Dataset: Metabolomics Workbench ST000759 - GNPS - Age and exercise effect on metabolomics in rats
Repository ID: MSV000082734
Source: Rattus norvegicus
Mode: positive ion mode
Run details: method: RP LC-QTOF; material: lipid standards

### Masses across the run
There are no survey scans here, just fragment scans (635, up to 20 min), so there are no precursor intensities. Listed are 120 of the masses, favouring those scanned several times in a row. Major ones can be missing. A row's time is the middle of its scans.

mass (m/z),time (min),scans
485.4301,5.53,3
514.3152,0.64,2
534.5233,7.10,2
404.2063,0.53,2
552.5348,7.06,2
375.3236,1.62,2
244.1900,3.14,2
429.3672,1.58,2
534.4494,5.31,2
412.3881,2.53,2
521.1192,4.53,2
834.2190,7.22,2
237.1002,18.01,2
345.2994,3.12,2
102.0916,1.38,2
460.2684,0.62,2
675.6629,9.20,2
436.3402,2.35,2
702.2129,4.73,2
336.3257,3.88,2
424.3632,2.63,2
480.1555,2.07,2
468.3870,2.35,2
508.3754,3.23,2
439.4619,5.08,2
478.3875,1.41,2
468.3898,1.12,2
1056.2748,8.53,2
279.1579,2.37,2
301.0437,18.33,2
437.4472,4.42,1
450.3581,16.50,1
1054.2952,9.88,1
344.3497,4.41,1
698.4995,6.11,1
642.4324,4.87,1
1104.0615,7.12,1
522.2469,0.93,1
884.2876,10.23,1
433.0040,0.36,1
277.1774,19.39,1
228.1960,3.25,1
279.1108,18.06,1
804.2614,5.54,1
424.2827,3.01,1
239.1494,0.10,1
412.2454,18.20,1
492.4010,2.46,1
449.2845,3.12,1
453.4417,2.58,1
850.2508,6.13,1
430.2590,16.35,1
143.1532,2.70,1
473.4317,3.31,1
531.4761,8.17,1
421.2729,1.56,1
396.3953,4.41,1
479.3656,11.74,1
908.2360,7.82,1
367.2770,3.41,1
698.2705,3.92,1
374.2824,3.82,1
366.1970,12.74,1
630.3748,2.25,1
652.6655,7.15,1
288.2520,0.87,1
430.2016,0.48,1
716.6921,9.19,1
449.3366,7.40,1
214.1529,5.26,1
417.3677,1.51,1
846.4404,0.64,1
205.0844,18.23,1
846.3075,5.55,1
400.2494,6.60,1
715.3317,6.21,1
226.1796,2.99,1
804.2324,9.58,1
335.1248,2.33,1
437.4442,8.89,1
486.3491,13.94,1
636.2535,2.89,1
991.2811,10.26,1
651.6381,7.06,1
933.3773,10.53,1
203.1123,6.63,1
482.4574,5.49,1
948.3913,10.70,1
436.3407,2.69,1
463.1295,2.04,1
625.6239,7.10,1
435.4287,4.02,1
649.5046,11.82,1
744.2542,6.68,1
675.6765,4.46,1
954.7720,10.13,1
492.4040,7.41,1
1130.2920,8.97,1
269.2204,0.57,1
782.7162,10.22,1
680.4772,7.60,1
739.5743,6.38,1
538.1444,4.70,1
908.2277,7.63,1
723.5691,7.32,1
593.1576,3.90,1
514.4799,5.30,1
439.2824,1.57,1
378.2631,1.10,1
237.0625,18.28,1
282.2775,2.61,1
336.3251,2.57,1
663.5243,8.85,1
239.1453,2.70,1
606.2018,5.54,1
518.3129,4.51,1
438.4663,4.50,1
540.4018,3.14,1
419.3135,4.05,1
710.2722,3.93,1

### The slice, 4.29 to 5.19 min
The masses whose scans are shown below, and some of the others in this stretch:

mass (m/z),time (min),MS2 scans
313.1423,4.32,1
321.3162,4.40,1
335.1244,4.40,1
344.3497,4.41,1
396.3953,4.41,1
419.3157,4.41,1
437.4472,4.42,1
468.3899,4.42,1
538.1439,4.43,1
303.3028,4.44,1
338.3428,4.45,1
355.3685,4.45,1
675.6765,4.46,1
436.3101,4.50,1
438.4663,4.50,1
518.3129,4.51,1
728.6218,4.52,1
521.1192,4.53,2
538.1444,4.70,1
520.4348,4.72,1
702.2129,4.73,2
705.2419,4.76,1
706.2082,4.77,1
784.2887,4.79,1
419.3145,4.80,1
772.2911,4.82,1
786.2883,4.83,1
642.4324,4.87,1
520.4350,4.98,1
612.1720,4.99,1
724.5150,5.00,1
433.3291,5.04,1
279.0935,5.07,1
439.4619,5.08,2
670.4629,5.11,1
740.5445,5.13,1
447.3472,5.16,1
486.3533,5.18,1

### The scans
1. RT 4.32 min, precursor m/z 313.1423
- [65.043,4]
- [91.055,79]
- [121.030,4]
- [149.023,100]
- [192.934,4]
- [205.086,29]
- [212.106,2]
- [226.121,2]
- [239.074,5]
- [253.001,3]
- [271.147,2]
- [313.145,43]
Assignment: Likely Benzyl butyl phthalate, CCCCOC(=O)c1ccccc1C(=O)OCc1ccccc1 or a close isomer (C19H20O4, [M+H]+). Confidence 0.81. Class: Benzene and substituted derivatives.
Annotated peaks: 313.145 C19H21O4+ (precursor); 205.086 C12H13O3+; 149.023 C8H5O3+; 91.055 C7H7+
Ranked candidates for C19H20O4 [M+H]+: Benzyl butyl phthalate, CCCCOC(=O)c1ccccc1C(=O)OCc1ccccc1 0.45; other 0.55

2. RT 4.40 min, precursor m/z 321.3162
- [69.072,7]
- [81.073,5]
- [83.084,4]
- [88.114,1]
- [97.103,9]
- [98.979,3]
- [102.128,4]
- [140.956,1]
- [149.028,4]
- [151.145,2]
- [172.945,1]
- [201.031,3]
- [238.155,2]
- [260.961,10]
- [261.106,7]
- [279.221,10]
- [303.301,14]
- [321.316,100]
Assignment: By mass alone: 102.128 C6H16N+, 97.103 C7H13+. Formula: undetermined. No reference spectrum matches.

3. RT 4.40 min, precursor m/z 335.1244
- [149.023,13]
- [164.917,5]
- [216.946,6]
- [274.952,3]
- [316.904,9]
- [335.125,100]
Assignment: Ion formula C19H20NaO4+; adduct and structure open. This ion alone may not settle the call.

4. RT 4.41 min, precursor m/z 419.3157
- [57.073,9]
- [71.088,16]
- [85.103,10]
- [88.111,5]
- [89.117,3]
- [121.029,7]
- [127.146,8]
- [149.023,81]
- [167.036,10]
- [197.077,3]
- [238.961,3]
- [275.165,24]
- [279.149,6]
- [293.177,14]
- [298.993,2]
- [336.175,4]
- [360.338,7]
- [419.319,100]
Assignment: Likely formula C26H42O4 ([M+H]+, ion C26H43O4+). Confidence 0.71. Class: Benzene and substituted derivatives. This scan alone may not settle the call.
Annotated peaks: 419.319 C26H43O4+ (precursor); 293.177 C17H25O4+; 275.165 C17H23O3+; 149.023 C8H5O3+; 121.029 C7H5O2+; 85.103 C6H13+
Ranked candidates for C26H42O4 [M+H]+: Diisononyl phthalate, CC(C)CCCCCCOC(=O)c1ccccc1C(=O)OCCCCCCC(C)C 0.15; 2-(15-methylheptadecoxycarbonyl)benzoic acid, CCC(C)CCCCCCCCCCCCCCOC(=O)c1ccccc1C(=O)O 0.12; bis(4,6-dimethylheptyl) benzene-1,2-dicarboxylate, CC(C)CC(C)CCCOC(=O)c1ccccc1C(=O)OCCCC(C)CC(C)C 0.10; 2-(16-methylheptadecoxycarbonyl)benzoic acid, CC(C)CCCCCCCCCCCCCCCOC(=O)c1ccccc1C(=O)O 0.09; Octyl decyl phthalate, CCCCCCCCCCOC(=O)c1ccccc1C(=O)OCCCCCCCC 0.04; other 0.50

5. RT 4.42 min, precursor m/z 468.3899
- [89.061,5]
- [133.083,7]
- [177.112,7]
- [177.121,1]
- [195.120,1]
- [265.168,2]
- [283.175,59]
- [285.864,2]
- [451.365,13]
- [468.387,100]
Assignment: Tentatively Hexaethylene glycol monododecyl ether, CCCCCCCCCCCCOCCOCCOCCOCCOCCOCCO or a related isomer (C24H50O7, [M+NH4]+). Confidence 0.51. Class: Organooxygen compounds.
Annotated peaks: 468.387 C24H54NO7+ (precursor); 451.365 C24H51O7+ loss of NH3; 283.175 C12H27O7+
Ranked candidates for C24H50O7 [M+NH4]+: Hexaethylene glycol monododecyl ether, CCCCCCCCCCCCOCCOCCOCCOCCOCCOCCO 0.27; CCCCCCCCCCC(C)OCCOCCOCCOCCOCCOCCO (in silico) 0.04; CCCCCCCC(CCCC)OCCOCCOCCOCCOCCOCCO 0.03; other 0.66

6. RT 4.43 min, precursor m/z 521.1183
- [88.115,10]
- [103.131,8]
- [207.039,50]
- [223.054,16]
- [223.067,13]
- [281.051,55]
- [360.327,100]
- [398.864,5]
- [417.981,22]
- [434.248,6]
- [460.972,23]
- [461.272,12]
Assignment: Likely siloxane background ion. This scan alone may not settle the call. Confidence 0.93.

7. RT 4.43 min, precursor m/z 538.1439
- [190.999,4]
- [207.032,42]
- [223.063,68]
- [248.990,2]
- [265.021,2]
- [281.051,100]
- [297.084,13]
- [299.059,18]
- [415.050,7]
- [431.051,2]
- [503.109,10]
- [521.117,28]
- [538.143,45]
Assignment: Precursor loses NH3 to 521.117, H2O + NH3 to 503.109. Formula: undetermined. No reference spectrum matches.

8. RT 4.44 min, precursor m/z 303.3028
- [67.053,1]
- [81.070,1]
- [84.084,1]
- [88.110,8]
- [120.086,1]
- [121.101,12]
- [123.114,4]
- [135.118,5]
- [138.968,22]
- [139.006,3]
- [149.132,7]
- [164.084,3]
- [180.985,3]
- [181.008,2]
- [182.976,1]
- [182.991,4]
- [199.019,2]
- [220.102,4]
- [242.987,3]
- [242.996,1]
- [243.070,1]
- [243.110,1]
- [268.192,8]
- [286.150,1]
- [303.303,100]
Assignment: Tentative composition C22H39+. This scan alone may not settle the call.

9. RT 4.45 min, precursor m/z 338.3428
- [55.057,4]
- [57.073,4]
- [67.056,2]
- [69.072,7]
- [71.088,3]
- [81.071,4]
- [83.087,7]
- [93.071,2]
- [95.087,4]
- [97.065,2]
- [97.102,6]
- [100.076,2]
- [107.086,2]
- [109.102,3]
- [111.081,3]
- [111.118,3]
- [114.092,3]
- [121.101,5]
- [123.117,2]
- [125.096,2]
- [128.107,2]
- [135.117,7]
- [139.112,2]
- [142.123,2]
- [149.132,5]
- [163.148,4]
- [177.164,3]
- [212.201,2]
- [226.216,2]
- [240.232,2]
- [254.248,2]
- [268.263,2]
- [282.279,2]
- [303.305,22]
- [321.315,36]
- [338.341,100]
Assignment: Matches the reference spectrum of FA 22:1 amide: C22H43NO, ion [M+H]+. Double-bond position and branching are not determined. Compound class: fatty acid amide.
Annotated peaks: 338.341 C22H44NO+ (precursor); 321.315 C22H41O+ loss of NH3; 303.305 C22H39+ loss of H2O + NH3; 254.248 C16H32NO+ loss of C6H12; 240.232 C15H30NO+ loss of C7H14; 226.216 C14H28NO+; 212.201 C13H26NO+; 177.164 C13H21+; 163.148 C12H19+; 149.132 C11H17+; 142.123 C8H16NO+; 139.112 C9H15O+; 135.117 C10H15+; 128.107 C7H14NO+; 125.096 C8H13O+; 123.117 C9H15+; 121.101 C9H13+; 114.092 C6H12NO+; 111.118 C8H15+; 111.081 C7H11O+; 109.102 C8H13+; 107.086 C8H11+; 100.076 C5H10NO+; 97.102 C7H13+; 97.065 C6H9O+; 95.087 C7H11+; 93.071 C7H9+; 83.087 C6H11+; 81.071 C6H9+; 67.056 C5H7+

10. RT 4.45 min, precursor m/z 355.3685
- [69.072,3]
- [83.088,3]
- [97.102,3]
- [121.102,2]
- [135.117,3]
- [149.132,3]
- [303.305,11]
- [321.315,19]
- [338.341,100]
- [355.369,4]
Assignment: Comes out with scan 9, and together they fit one molecule, C22H43NO, as [M+H]+ there and [M+NH4]+ here. The ion is then C22H47N2O+.
Annotated peaks: 355.369 C22H47N2O+ (precursor); 338.341 C22H44NO+ loss of NH3

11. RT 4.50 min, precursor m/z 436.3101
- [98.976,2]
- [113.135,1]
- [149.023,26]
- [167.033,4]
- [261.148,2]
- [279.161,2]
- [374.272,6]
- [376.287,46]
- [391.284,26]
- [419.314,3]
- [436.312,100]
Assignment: Ranked ion formulas (unconfirmed): C22H46NO5S+, score 0.13. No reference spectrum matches.

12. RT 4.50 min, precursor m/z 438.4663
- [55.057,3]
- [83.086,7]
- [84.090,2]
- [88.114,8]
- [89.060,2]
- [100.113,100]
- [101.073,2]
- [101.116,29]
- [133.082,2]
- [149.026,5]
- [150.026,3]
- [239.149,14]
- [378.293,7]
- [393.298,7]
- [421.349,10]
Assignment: By mass alone: 100.113 C6H14N+, 88.114 C5H14N+, 83.086 C6H11+. Ranked ion formulas (unconfirmed): C29H60NO+, score 0.30. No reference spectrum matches.

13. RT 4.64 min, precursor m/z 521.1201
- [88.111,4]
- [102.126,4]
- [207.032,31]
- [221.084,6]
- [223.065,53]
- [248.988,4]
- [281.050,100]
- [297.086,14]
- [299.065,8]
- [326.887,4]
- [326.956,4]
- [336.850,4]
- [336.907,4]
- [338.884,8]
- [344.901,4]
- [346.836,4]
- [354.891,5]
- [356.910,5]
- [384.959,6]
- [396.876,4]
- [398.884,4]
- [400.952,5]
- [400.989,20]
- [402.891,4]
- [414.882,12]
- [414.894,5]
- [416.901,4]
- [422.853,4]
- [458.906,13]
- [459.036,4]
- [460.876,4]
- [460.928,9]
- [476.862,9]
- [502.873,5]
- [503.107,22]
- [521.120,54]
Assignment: Likely siloxane background ion. Confidence 0.95.

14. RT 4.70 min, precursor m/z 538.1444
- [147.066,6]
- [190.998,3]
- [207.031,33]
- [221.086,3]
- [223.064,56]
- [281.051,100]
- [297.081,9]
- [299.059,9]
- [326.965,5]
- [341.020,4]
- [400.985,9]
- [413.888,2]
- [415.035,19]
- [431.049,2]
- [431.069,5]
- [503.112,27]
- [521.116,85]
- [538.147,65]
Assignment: Likely siloxane background ion. Confidence 0.95.

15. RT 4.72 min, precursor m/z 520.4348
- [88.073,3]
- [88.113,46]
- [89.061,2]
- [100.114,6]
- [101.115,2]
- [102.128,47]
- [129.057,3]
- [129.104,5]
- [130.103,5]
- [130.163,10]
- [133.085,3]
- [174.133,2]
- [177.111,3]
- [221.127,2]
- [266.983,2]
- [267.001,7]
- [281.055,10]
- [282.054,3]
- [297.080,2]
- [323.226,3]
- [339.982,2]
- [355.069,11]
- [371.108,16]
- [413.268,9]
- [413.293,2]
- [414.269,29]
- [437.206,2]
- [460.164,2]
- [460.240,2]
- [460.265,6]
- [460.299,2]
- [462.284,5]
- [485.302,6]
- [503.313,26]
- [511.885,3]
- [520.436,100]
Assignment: By mass alone: 129.104 C6H13N2O+, 102.128 C6H16N+, 100.114 C6H14N+, 88.113 C5H14N+. Formula: undetermined. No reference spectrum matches.

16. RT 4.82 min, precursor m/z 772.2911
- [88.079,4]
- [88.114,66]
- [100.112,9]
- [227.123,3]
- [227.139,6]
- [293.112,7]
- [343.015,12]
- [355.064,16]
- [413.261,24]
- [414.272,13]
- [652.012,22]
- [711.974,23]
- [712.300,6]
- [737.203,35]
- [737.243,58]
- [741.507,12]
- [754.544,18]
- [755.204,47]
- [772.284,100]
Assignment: By mass alone: 100.112 C6H14N+, 88.114 C5H14N+. Formula: undetermined. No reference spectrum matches.

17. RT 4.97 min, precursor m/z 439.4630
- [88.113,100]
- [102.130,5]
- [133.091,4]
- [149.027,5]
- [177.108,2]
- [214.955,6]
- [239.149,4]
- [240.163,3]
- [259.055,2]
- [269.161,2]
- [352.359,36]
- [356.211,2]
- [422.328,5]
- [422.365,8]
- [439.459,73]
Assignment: Ion formula C28H59N2O+; adduct and structure open. This scan alone may not settle the call. Confidence 0.93.
Annotated peaks: 439.459 C28H59N2O+ (precursor); 352.359 C23H46NO+ loss of C5H13N; 88.113 C5H14N+

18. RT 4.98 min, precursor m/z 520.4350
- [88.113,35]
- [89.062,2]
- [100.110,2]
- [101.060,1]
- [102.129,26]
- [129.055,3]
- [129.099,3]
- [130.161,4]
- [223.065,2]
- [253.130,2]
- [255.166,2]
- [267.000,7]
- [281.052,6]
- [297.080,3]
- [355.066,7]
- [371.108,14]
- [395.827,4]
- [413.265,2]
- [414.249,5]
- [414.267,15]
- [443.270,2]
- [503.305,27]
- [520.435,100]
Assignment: By mass alone: 130.161 C8H20N+, 102.129 C6H16N+, 88.113 C5H14N+. Formula: undetermined. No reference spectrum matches.

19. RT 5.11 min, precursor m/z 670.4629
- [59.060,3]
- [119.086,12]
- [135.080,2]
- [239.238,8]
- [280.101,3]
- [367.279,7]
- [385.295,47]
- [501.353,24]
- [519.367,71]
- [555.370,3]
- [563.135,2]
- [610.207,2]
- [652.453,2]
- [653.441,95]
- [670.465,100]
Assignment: Tentative composition C40H64NO7+. Confidence 0.62.
Annotated peaks: 670.465 C40H64NO7+ (precursor); 653.441 C40H61O7+ loss of NH3; 519.367 C31H51O6+; 501.353 C31H49O5+; 385.295 C22H41O5+; 239.238 C16H31O+; 119.086 C9H11+

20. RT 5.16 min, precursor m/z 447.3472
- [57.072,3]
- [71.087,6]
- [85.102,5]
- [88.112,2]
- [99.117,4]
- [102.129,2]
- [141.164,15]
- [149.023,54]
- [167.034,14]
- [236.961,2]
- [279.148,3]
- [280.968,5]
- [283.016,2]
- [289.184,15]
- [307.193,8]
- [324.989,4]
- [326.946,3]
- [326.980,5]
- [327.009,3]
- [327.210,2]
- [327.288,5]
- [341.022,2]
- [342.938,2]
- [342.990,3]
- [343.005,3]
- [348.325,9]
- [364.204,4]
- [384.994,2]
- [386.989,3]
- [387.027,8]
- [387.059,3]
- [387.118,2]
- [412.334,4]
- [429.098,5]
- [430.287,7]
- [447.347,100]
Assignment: Likely formula C28H46O4 ([M+H]+, ion C28H47O4+). Confidence 0.90. Class: Benzene and substituted derivatives.
Annotated peaks: 447.347 C28H47O4+ (precursor); 327.288 C20H39O3+; 307.193 C18H27O4+; 167.034 C8H7O4+; 149.023 C8H5O3+; 141.164 C10H21+; 99.117 C7H15+; 85.102 C6H13+; 71.087 C5H11+

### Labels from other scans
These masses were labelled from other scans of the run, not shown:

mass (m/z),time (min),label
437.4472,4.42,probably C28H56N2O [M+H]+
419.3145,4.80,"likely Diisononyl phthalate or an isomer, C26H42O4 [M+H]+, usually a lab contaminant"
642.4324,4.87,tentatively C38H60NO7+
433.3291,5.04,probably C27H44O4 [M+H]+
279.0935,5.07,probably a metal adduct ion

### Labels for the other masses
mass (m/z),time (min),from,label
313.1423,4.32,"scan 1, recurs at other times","likely Benzyl butyl phthalate or an isomer, C19H20O4 [M+H]+, usually a lab contaminant (perhaps background, or a peak's tail)"
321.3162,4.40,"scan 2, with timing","probably [M+H-NH3]+ of the molecule that gives 338.3428 (putatively FA 22:1 amide), usually a lab contaminant"
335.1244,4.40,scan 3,probably C19H20NaO4+
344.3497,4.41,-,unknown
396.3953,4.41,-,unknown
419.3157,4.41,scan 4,probably C26H42O4 [M+H]+
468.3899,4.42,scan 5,"tentatively Hexaethylene glycol monododecyl ether or an isomer, C24H50O7 [M+NH4]+, usually a lab contaminant"
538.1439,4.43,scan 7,unknown
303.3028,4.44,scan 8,tentatively C22H39+
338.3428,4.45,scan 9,"putatively FA 22:1 amide, C22H43NO [M+H]+, usually a lab contaminant"
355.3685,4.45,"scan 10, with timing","probably [M+NH4]+ of the molecule that gives 338.3428 (putatively FA 22:1 amide), usually a lab contaminant"
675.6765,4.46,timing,"probably [2M+H]+ of the molecule that gives 338.3428 (putatively FA 22:1 amide), usually a lab contaminant"
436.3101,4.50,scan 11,unknown
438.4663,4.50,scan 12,unknown
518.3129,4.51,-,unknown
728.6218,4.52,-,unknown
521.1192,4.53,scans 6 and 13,probably a siloxane background ion
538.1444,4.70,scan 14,probably a siloxane background ion
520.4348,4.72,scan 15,unknown
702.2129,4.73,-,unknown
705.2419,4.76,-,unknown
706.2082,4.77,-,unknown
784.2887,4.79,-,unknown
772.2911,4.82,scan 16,unknown
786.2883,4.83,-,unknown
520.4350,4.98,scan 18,unknown
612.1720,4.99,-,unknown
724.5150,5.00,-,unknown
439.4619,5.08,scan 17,probably C28H59N2O+
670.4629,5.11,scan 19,tentatively C40H64NO7+
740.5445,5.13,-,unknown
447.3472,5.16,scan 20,probably C28H46O4 [M+H]+
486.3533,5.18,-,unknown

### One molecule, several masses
- At 4.45 min, 4 masses probably come from one molecule, putatively FA 22:1 amide (C22H43NO), usually a lab contaminant: 338.3428 [M+H]+, 355.3685 [M+NH4]+, 675.6765 [2M+H]+ and 321.3162 [M+H-NH3]+.